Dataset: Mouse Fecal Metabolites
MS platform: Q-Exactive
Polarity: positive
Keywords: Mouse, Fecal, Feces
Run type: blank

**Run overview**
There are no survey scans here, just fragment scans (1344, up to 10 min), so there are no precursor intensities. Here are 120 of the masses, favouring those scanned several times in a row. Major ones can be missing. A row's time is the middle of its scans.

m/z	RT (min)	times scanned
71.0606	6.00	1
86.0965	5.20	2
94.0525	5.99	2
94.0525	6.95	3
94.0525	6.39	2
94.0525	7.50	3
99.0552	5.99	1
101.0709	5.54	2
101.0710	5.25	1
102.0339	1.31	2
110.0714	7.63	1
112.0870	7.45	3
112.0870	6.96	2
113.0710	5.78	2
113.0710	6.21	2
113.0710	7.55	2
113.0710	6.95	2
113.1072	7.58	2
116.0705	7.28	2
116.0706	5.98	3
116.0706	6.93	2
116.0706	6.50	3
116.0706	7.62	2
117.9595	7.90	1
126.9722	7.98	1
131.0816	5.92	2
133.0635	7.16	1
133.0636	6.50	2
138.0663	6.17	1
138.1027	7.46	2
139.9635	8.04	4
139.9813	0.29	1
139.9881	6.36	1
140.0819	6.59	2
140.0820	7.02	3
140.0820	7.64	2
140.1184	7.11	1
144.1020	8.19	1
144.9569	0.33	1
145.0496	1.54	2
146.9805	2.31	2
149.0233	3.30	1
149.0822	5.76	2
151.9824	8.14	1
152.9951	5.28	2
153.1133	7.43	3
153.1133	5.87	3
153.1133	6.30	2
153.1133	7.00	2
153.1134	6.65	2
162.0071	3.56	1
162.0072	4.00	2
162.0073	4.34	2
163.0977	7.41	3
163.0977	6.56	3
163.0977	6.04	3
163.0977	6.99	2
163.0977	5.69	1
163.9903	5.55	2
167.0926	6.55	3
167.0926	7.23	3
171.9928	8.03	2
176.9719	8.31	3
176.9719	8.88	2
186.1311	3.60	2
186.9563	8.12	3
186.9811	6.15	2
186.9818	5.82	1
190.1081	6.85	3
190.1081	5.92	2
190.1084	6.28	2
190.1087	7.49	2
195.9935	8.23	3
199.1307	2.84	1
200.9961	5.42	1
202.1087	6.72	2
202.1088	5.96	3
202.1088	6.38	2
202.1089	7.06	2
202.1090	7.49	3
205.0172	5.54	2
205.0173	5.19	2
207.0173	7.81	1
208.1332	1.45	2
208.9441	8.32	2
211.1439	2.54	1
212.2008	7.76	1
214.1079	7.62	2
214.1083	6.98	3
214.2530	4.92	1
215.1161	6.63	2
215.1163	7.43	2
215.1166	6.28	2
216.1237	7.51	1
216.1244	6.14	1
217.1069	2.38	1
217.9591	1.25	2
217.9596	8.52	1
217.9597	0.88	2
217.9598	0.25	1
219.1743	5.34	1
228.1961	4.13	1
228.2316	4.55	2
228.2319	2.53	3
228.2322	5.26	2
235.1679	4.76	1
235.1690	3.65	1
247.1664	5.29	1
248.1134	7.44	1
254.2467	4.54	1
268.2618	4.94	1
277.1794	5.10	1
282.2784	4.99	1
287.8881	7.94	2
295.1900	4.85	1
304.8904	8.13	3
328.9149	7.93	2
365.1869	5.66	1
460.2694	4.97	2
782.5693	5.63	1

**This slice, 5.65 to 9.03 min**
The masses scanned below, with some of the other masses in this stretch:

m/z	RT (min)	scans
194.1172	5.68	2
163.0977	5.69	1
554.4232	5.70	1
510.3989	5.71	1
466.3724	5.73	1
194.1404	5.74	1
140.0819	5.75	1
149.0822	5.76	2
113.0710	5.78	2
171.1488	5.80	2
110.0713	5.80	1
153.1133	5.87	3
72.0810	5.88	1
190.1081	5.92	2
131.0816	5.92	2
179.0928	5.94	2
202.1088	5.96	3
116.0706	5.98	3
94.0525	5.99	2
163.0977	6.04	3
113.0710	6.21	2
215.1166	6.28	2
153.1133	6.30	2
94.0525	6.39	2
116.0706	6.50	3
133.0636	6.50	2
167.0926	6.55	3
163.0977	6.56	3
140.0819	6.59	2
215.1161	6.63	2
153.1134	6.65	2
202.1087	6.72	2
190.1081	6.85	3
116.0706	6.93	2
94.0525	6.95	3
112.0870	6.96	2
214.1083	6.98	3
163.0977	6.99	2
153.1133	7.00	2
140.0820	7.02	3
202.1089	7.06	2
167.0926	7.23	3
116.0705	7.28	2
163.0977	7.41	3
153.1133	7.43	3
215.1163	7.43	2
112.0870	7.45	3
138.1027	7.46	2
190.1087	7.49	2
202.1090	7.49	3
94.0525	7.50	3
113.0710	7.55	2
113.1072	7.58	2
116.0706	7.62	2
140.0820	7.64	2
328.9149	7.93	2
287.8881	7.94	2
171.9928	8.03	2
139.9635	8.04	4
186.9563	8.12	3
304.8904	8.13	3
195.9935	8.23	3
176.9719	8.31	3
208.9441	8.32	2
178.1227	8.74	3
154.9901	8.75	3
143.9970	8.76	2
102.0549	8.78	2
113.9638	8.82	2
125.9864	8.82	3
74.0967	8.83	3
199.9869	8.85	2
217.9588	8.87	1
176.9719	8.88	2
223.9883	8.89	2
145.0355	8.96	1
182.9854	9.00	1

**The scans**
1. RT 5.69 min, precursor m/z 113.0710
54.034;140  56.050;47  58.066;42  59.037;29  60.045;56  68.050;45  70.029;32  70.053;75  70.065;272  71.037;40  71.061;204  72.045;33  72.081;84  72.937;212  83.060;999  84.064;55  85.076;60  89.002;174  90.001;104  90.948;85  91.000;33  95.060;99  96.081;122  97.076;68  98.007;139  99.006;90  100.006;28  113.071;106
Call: Likely formula C5H8N2O ([M+H]+, ion C5H9N2O+).
Peak formulas, by exact mass:
- m/z 54.034 C3H4N+ (loss of C2H5NO)
- m/z 56.050 C3H6N+ (loss of C2H3NO)
- m/z 58.066 C3H8N+ (loss of C2HNO)
- m/z 60.045 C2H6NO+ (loss of C3H3N)
- m/z 68.050 C4H6N+ (loss of CH3NO)
- m/z 70.065 C4H8N+ (loss of HNCO)
- m/z 71.061 C3H7N2+ (loss of C2H2O)
- m/z 83.060 C4H7N2+ (loss of CH2O)
- m/z 85.076 C4H9N2+ (loss of CO)
- m/z 95.060 C5H7N2+ (loss of H2O)
- m/z 113.071 C5H9N2O+ (precursor)

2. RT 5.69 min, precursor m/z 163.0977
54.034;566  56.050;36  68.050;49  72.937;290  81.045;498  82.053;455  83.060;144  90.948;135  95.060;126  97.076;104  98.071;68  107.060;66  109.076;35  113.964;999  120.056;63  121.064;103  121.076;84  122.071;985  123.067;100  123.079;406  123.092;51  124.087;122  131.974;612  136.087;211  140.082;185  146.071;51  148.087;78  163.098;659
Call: Composition C8H11N4+; not identified further.
Peak formulas, by exact mass:
- m/z 54.034 C3H4N+
- m/z 68.050 C4H6N+ (loss of C4H5N3)
- m/z 81.045 C4H5N2+ (loss of C4H6N2)
- m/z 83.060 C4H7N2+ (loss of C4H4N2)
- m/z 95.060 C5H7N2+ (loss of C3H4N2)
- m/z 97.076 C5H9N2+ (loss of C3H2N2)
- m/z 98.071 C4H8N3+ (loss of C4H3N)
- m/z 107.060 C6H7N2+ (loss of C2H4N2)
- m/z 120.056 C6H6N3+ (loss of C2H5N)
- m/z 121.076 C7H9N2+ (loss of CH2N2)
- m/z 122.071 C6H8N3+ (loss of C2H3N)
- m/z 123.067 C5H7N4+ (loss of C3H4)
- m/z 123.092 C7H11N2+ (loss of CN2)
- m/z 124.087 C6H10N3+ (loss of C2HN)
- m/z 136.087 C7H10N3+ (loss of HCN)
- m/z 146.071 C8H8N3+ (loss of NH3)
- m/z 163.098 C8H11N4+ (precursor)

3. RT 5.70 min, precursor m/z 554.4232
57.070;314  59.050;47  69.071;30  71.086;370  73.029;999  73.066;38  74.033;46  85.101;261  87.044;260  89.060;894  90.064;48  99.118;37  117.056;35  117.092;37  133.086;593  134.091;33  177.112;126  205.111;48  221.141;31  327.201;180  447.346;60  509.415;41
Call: Likely formula C28H56O9 ([M+NH4]+, ion C28H60NO9+). A better scan would help confirm this.
Structure candidates for C28H56O9 [M+NH4]+, most likely first:
- CCCCCCCCCCCCCC(=O)OCCOCCOCCOCCOCCOCCOCCO (0.21)
- something else (0.79)
Peak formulas, by exact mass:
- m/z 57.070 C4H9+
- m/z 59.050 C3H7O+
- m/z 71.086 C5H11+
- m/z 73.029 C3H5O2+
- m/z 85.101 C6H13+
- m/z 87.044 C4H7O2+
- m/z 89.060 C4H9O2+
- m/z 133.086 C6H13O3+
- m/z 177.112 C8H17O4+
- m/z 327.201 C14H31O8+

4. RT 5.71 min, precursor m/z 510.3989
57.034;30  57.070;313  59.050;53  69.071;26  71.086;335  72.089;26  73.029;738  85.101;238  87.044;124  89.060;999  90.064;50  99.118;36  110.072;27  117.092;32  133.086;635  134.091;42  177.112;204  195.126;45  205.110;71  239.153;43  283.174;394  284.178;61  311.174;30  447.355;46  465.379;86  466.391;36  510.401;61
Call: Likely formula C26H52O8 ([M+NH4]+, ion C26H56NO8+).
Peak formulas, by exact mass:
- m/z 57.070 C4H9+
- m/z 59.050 C3H7O+
- m/z 71.086 C5H11+
- m/z 73.029 C3H5O2+
- m/z 85.101 C6H13+
- m/z 87.044 C4H7O2+
- m/z 89.060 C4H9O2+
- m/z 133.086 C6H13O3+
- m/z 177.112 C8H17O4+
- m/z 283.174 C12H27O7+
- m/z 465.379 C25H53O7+ (loss of CH3NO)
- m/z 510.401 C26H56NO8+ (precursor)

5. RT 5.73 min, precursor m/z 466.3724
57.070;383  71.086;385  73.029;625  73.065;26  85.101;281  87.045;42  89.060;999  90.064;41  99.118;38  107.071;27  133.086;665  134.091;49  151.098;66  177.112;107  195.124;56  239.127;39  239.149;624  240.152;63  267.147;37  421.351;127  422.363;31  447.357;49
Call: Likely formula C24H48O7 ([M+NH4]+, ion C24H52NO7+). Likely class: Carboxylic acids and derivatives. A better scan would help confirm this.
Structure candidates for C24H48O7 [M+NH4]+, most likely first:
- CCCCCCCCCCCCCC(=O)OCCOCCOCCOCCOCCO (0.06)
- CCCCCCCCCCCCCOCCOCCOCCOCCOCCOC=O (in silico) (0.05)
- CCCCCCCCCCCCOCCOCCOCCOCCOCCOC(C)=O (0.03)
- something else (0.86)
Peak formulas, by exact mass:
- m/z 57.070 C4H9+
- m/z 71.086 C5H11+
- m/z 73.029 C3H5O2+
- m/z 85.101 C6H13+
- m/z 87.045 C4H7O2+
- m/z 195.124 C8H19O5+
- m/z 239.149 C10H23O6+
- m/z 421.351 C23H49O6+ (loss of CH3NO)

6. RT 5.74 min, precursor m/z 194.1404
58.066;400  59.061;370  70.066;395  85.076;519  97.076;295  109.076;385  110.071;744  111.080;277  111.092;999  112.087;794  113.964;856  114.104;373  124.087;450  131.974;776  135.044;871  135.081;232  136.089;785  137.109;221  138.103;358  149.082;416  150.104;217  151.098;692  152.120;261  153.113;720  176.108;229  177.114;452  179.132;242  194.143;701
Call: Composition C9H16N5+; not identified further. A better scan would help confirm this.
Peak formulas, by exact mass:
- m/z 58.066 C3H8N+
- m/z 59.061 C2H7N2+
- m/z 70.066 C4H8N+
- m/z 85.076 C4H9N2+
- m/z 97.076 C5H9N2+ (loss of C4H7N3)
- m/z 109.076 C6H9N2+ (loss of C3H7N3)
- m/z 110.071 C5H8N3+ (loss of C4H8N2)
- m/z 111.092 C6H11N2+ (loss of C3H5N3)
- m/z 112.087 C5H10N3+ (loss of C4H6N2)
- m/z 114.104 C5H12N3+ (loss of C4H4N2)
- m/z 124.087 C6H10N3+ (loss of C3H6N2)
- m/z 136.089 C7H10N3+ (loss of C2H6N2)
- m/z 137.109 C8H13N2+ (loss of CH3N3)
- m/z 138.103 C7H12N3+ (loss of C2H4N2)
- m/z 149.082 C7H9N4+ (loss of C2H7N)
- m/z 150.104 C8H12N3+ (loss of CH4N2)
- m/z 151.098 C7H11N4+ (loss of C2H5N)
- m/z 153.113 C7H13N4+ (loss of C2H3N)

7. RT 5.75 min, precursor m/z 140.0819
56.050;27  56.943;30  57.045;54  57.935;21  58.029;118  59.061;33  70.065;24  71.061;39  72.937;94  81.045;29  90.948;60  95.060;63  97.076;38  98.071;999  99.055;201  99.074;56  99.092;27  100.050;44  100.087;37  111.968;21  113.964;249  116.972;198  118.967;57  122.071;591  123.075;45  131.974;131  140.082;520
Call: Likely formula C6H9N3O ([M+H]+, ion C6H10N3O+).
Peak formulas, by exact mass:
- m/z 57.045 C2H5N2+ (loss of C4H5NO)
- m/z 58.029 C2H4NO+ (loss of C4H6N2)
- m/z 95.060 C5H7N2+ (loss of CH3NO)
- m/z 98.071 C4H8N3+ (loss of C2H2O)
- m/z 99.055 C4H7N2O+ (loss of C2H3N)
- m/z 100.050 C3H6N3O+ (loss of C3H4)
- m/z 122.071 C6H8N3+ (loss of H2O)
- m/z 140.082 C6H10N3O+ (precursor)

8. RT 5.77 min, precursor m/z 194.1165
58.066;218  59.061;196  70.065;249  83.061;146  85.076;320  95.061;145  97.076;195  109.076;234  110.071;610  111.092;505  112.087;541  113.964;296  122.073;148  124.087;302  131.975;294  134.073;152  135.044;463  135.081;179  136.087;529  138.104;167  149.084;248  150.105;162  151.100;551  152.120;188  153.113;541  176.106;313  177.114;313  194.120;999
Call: Candidate ion formulas, none certain: C11H16NO2+, score 0.78. The first would be C11H15NO2 as [M+H]+. Under C11H16NO2+: assigned product ions: 176.106 C11H14NO+, 135.081 C9H11O+, 135.044 C8H7O2+, 70.065 C4H8N+, 58.066 C3H8N+. Mass differences fit H2O to 176.106, C3H9N to 135.044.

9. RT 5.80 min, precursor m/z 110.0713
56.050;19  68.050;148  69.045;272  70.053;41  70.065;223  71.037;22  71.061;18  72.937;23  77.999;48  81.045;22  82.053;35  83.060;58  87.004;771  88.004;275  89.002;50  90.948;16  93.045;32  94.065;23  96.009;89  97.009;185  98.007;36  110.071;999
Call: Composition C5H8N3+; not identified further. A better scan would help confirm this.

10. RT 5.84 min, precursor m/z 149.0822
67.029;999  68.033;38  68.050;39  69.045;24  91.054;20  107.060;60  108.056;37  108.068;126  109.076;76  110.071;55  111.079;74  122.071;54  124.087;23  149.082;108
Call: Likely formula C7H8N4 ([M+H]+, ion C7H9N4+).
Structure candidates for C7H8N4 [M+H]+, most likely first:
- (2,6-dimethylpyrimidin-4-yl)cyanamide, Cc1cc(NC#N)nc(C)n1 (0.22)
- (4,6-Dimethylpyrimidin-2-yl)cyanamide, Cc1cc(C)nc(NC#N)n1 (0.14)
- 5,7-dimethyl-[1,2,4]triazolo[1,5-a]pyrimidine, Cc1cc(C)n2ncnc2n1 (0.10)
- something else (0.54)
Peak formulas, by exact mass:
- m/z 67.029 C3H3N2+ (loss of C4H6N2)
- m/z 107.060 C6H7N2+ (loss of CH2N2)
- m/z 109.076 C6H9N2+ (loss of CN2)
- m/z 110.071 C5H8N3+ (loss of C2HN)
- m/z 122.071 C6H8N3+ (loss of HCN)
- m/z 149.082 C7H9N4+ (precursor)

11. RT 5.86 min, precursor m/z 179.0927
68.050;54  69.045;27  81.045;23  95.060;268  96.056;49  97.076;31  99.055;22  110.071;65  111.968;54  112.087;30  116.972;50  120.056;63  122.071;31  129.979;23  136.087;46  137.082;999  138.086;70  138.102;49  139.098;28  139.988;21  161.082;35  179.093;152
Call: Likely formula C8H10N4O ([M+H]+, ion C8H11N4O+).
Peak formulas, by exact mass:
- m/z 68.050 C4H6N+
- m/z 95.060 C5H7N2+ (loss of C3H4N2O)
- m/z 96.056 C4H6N3+ (loss of C4H5NO)
- m/z 110.071 C5H8N3+ (loss of C3H3NO)
- m/z 120.056 C6H6N3+ (loss of C2H5NO)
- m/z 136.087 C7H10N3+ (loss of HNCO)
- m/z 137.082 C6H9N4+ (loss of C2H2O)
- m/z 179.093 C8H11N4O+ (precursor)

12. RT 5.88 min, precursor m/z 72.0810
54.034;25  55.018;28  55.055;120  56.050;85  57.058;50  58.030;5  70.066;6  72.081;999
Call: Likely formula C4H9N ([M+H]+, ion C4H10N+).
Structure candidates for C4H9N [M+H]+, most likely first:
- Pyrrolidine, C1CCNC1 (0.26)
- 3-Buten-1-amine, C=CCCN (0.08)
- cyclopropyl(methanidyl)azanium, [CH2-][NH2+]C1CC1 (0.03)
- something else (0.63)
Peak formulas, by exact mass:
- m/z 55.055 C4H7+ (loss of NH3)
- m/z 56.050 C3H6N+ (loss of CH4)
- m/z 72.081 C4H10N+ (precursor)

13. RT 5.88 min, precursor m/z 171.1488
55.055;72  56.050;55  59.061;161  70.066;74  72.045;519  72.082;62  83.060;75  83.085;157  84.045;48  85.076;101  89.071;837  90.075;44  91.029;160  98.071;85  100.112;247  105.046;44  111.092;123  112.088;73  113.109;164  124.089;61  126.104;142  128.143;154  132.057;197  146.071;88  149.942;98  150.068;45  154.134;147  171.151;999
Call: Candidate ion formulas, none certain: C9H19N2O+, score 0.36. Mass differences fit HNCO to 128.143. Low-mass fragments fit 128.143 C8H18N+, 113.109 C6H13N2+, 100.112 C6H14N+, 89.071 C3H9N2O+, 85.076 C4H9N2+, 84.045 C4H6NO+, 83.085 C6H11+, 72.082 C4H10N+, 72.045 C3H6NO+, 70.066 C4H8N+, 59.061 C2H7N2+, 56.050 C3H6N+, 55.055 C4H7+.

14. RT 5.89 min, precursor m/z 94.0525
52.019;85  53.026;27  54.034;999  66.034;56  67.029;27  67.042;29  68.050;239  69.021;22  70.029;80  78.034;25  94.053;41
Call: Low-mass fragments fit 54.034 C3H4N+, 52.019 C3H2N+.

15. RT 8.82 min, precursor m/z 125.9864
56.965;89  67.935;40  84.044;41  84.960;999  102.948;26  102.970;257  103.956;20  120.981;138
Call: Probably not a sample metabolite as such: calcium adduct ion, CaC3H4NO2+.

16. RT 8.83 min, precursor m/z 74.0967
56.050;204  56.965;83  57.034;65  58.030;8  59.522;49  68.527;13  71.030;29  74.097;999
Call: Ion formula probably C4H12N+. A better scan would help confirm this.

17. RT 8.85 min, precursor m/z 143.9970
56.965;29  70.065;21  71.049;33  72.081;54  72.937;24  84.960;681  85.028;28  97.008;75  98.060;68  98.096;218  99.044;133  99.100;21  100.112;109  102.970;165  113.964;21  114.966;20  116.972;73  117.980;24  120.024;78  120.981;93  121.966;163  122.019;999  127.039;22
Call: Reads as inorganic or metal-containing ion. A better scan would help confirm this.

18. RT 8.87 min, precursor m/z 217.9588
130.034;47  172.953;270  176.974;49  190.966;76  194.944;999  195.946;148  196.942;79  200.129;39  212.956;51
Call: Reads as inorganic or metal-containing ion.

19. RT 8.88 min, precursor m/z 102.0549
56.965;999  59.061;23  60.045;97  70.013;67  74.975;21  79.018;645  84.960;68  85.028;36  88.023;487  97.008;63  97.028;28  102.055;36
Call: Ion formula probably C4H8NO2+. Much of the strong signal is not assigned to this ion.

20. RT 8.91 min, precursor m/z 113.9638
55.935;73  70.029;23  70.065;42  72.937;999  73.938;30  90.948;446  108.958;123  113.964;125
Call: Reads as inorganic or metal-containing ion.

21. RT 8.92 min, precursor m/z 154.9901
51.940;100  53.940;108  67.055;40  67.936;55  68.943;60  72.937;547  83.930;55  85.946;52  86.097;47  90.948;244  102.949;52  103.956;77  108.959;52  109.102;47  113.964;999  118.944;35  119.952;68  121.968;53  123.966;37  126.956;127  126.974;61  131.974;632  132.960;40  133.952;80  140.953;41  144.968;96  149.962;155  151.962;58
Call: Reads as inorganic or metal-containing ion.

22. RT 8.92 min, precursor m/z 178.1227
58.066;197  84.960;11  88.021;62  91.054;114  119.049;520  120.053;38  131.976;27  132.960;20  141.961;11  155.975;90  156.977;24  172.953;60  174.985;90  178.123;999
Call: Composition C11H16NO+; not identified further. A better scan would help confirm this.
Structure candidates for C11H16NO [M]+, most likely first:
- (2-formylphenyl)methyl-trimethylazanium, C[N+](C)(C)Cc1ccccc1C=O (0.25)
- (3-formylphenyl)methyl-trimethylazanium, C[N+](C)(C)Cc1cccc(C=O)c1 (0.20)
- trimethyl(phenacyl)azanium, C[N+](C)(C)CC(=O)c1ccccc1 (0.09)
- something else (0.46)
Peak formulas, by exact mass:
- m/z 58.066 C3H8N+
- m/z 91.054 C7H7+ (loss of C4H9NO)
- m/z 119.049 C8H7O+ (loss of C3H9N)
- m/z 178.123 C11H16NO+ (precursor)

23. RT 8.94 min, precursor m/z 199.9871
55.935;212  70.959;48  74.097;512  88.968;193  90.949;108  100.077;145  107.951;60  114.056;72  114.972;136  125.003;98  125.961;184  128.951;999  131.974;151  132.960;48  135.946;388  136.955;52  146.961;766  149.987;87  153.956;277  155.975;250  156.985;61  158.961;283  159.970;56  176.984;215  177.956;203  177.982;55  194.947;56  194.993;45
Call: Reads as inorganic or metal-containing ion.

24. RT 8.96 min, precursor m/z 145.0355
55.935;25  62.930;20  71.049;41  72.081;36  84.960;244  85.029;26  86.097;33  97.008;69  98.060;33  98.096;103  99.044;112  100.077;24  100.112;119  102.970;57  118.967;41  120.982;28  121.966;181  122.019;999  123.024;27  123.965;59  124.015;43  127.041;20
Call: Ion formula probably C6H6N2NaO+. Another ion of the same compound would help confirm this. Much of the strong signal is not assigned to this ion.

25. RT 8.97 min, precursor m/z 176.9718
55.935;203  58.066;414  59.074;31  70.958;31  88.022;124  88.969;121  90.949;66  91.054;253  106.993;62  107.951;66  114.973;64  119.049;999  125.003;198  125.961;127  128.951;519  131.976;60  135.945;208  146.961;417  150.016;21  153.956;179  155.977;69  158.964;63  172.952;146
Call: Reads as inorganic or metal-containing ion.

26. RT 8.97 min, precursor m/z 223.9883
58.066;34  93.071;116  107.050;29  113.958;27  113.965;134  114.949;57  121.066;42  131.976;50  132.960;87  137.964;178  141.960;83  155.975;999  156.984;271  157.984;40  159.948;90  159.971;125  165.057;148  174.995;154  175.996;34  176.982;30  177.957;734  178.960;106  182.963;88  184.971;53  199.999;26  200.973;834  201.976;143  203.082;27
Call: Reads as inorganic or metal-containing ion.

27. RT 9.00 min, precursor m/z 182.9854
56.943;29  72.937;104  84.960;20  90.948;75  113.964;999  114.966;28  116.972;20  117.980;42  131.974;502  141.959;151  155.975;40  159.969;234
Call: Reads as inorganic or metal-containing ion.

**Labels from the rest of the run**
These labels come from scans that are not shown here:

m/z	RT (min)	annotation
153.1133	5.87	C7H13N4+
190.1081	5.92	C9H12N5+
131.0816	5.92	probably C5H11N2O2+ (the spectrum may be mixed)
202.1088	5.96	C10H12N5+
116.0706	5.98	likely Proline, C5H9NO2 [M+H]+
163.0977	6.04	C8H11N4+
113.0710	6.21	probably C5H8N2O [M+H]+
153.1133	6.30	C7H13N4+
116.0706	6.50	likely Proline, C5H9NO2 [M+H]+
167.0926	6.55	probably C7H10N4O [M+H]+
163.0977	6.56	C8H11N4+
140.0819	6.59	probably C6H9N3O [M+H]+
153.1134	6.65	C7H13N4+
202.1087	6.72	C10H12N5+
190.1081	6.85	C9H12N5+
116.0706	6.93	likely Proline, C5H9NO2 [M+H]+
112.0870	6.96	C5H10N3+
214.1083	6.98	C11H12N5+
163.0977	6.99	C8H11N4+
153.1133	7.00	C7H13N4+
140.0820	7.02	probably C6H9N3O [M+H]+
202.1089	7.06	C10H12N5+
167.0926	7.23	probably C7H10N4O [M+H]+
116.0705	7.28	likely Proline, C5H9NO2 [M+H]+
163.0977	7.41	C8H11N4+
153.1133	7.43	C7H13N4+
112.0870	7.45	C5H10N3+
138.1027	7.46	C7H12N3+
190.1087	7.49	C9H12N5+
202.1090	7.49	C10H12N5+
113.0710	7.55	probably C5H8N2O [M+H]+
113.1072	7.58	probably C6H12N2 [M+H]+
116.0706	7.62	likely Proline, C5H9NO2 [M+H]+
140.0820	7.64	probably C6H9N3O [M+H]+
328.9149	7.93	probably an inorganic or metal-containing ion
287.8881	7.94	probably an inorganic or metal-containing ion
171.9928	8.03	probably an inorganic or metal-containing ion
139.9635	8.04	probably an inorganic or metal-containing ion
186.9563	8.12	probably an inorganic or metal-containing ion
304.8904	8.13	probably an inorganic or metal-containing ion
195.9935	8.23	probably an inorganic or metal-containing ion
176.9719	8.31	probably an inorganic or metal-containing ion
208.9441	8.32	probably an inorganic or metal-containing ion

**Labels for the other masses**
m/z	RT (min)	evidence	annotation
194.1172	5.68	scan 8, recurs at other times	unknown (perhaps background, or a peak's tail)
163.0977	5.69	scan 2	C8H11N4+
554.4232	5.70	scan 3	probably C28H56O9 [M+NH4]+, in a PEG-type series, so probably a contaminant
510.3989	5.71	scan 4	probably C26H52O8 [M+NH4]+, in a PEG-type series, so probably a contaminant
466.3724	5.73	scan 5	probably C24H48O7 [M+NH4]+, in a PEG-type series, so probably a contaminant
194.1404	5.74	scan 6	probably C9H16N5+
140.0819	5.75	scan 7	probably C6H9N3O [M+H]+
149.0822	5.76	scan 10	probably C7H8N4 [M+H]+
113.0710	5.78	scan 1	probably C5H8N2O [M+H]+
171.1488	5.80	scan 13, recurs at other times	unknown (perhaps background, or a peak's tail)
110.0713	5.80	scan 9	probably C5H8N3+
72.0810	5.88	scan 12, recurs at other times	probably C4H9N [M+H]+ (perhaps background, or a peak's tail)
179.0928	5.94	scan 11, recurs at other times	probably C8H10N4O [M+H]+ (perhaps background, or a peak's tail)
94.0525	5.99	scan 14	unknown
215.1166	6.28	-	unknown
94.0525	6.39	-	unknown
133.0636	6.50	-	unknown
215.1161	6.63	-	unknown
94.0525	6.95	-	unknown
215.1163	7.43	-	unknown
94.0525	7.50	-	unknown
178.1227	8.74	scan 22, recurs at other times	probably C11H16NO+ (perhaps background, or a peak's tail)
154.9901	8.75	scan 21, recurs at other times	probably an inorganic or metal-containing ion (perhaps background, or a peak's tail)
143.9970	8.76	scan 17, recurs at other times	probably an inorganic or metal-containing ion (perhaps background, or a peak's tail)
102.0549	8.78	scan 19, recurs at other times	tentatively C4H8NO2+ (the spectrum may be mixed) (perhaps background, or a peak's tail)
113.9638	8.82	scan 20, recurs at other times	probably an inorganic or metal-containing ion (perhaps background, or a peak's tail)
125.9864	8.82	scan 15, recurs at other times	probably a calcium adduct ion (perhaps background, or a peak's tail)
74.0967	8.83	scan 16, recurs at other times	tentatively C4H12N+ (perhaps background, or a peak's tail)
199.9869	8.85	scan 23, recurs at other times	probably an inorganic or metal-containing ion (perhaps background, or a peak's tail)
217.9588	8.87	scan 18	probably an inorganic or metal-containing ion
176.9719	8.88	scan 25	probably an inorganic or metal-containing ion
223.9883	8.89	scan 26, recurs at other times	probably an inorganic or metal-containing ion (perhaps background, or a peak's tail)
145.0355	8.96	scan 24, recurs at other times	tentatively C6H6N2NaO+ (the spectrum may be mixed) (perhaps background, or a peak's tail)
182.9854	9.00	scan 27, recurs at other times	probably an inorganic or metal-containing ion (perhaps background, or a peak's tail)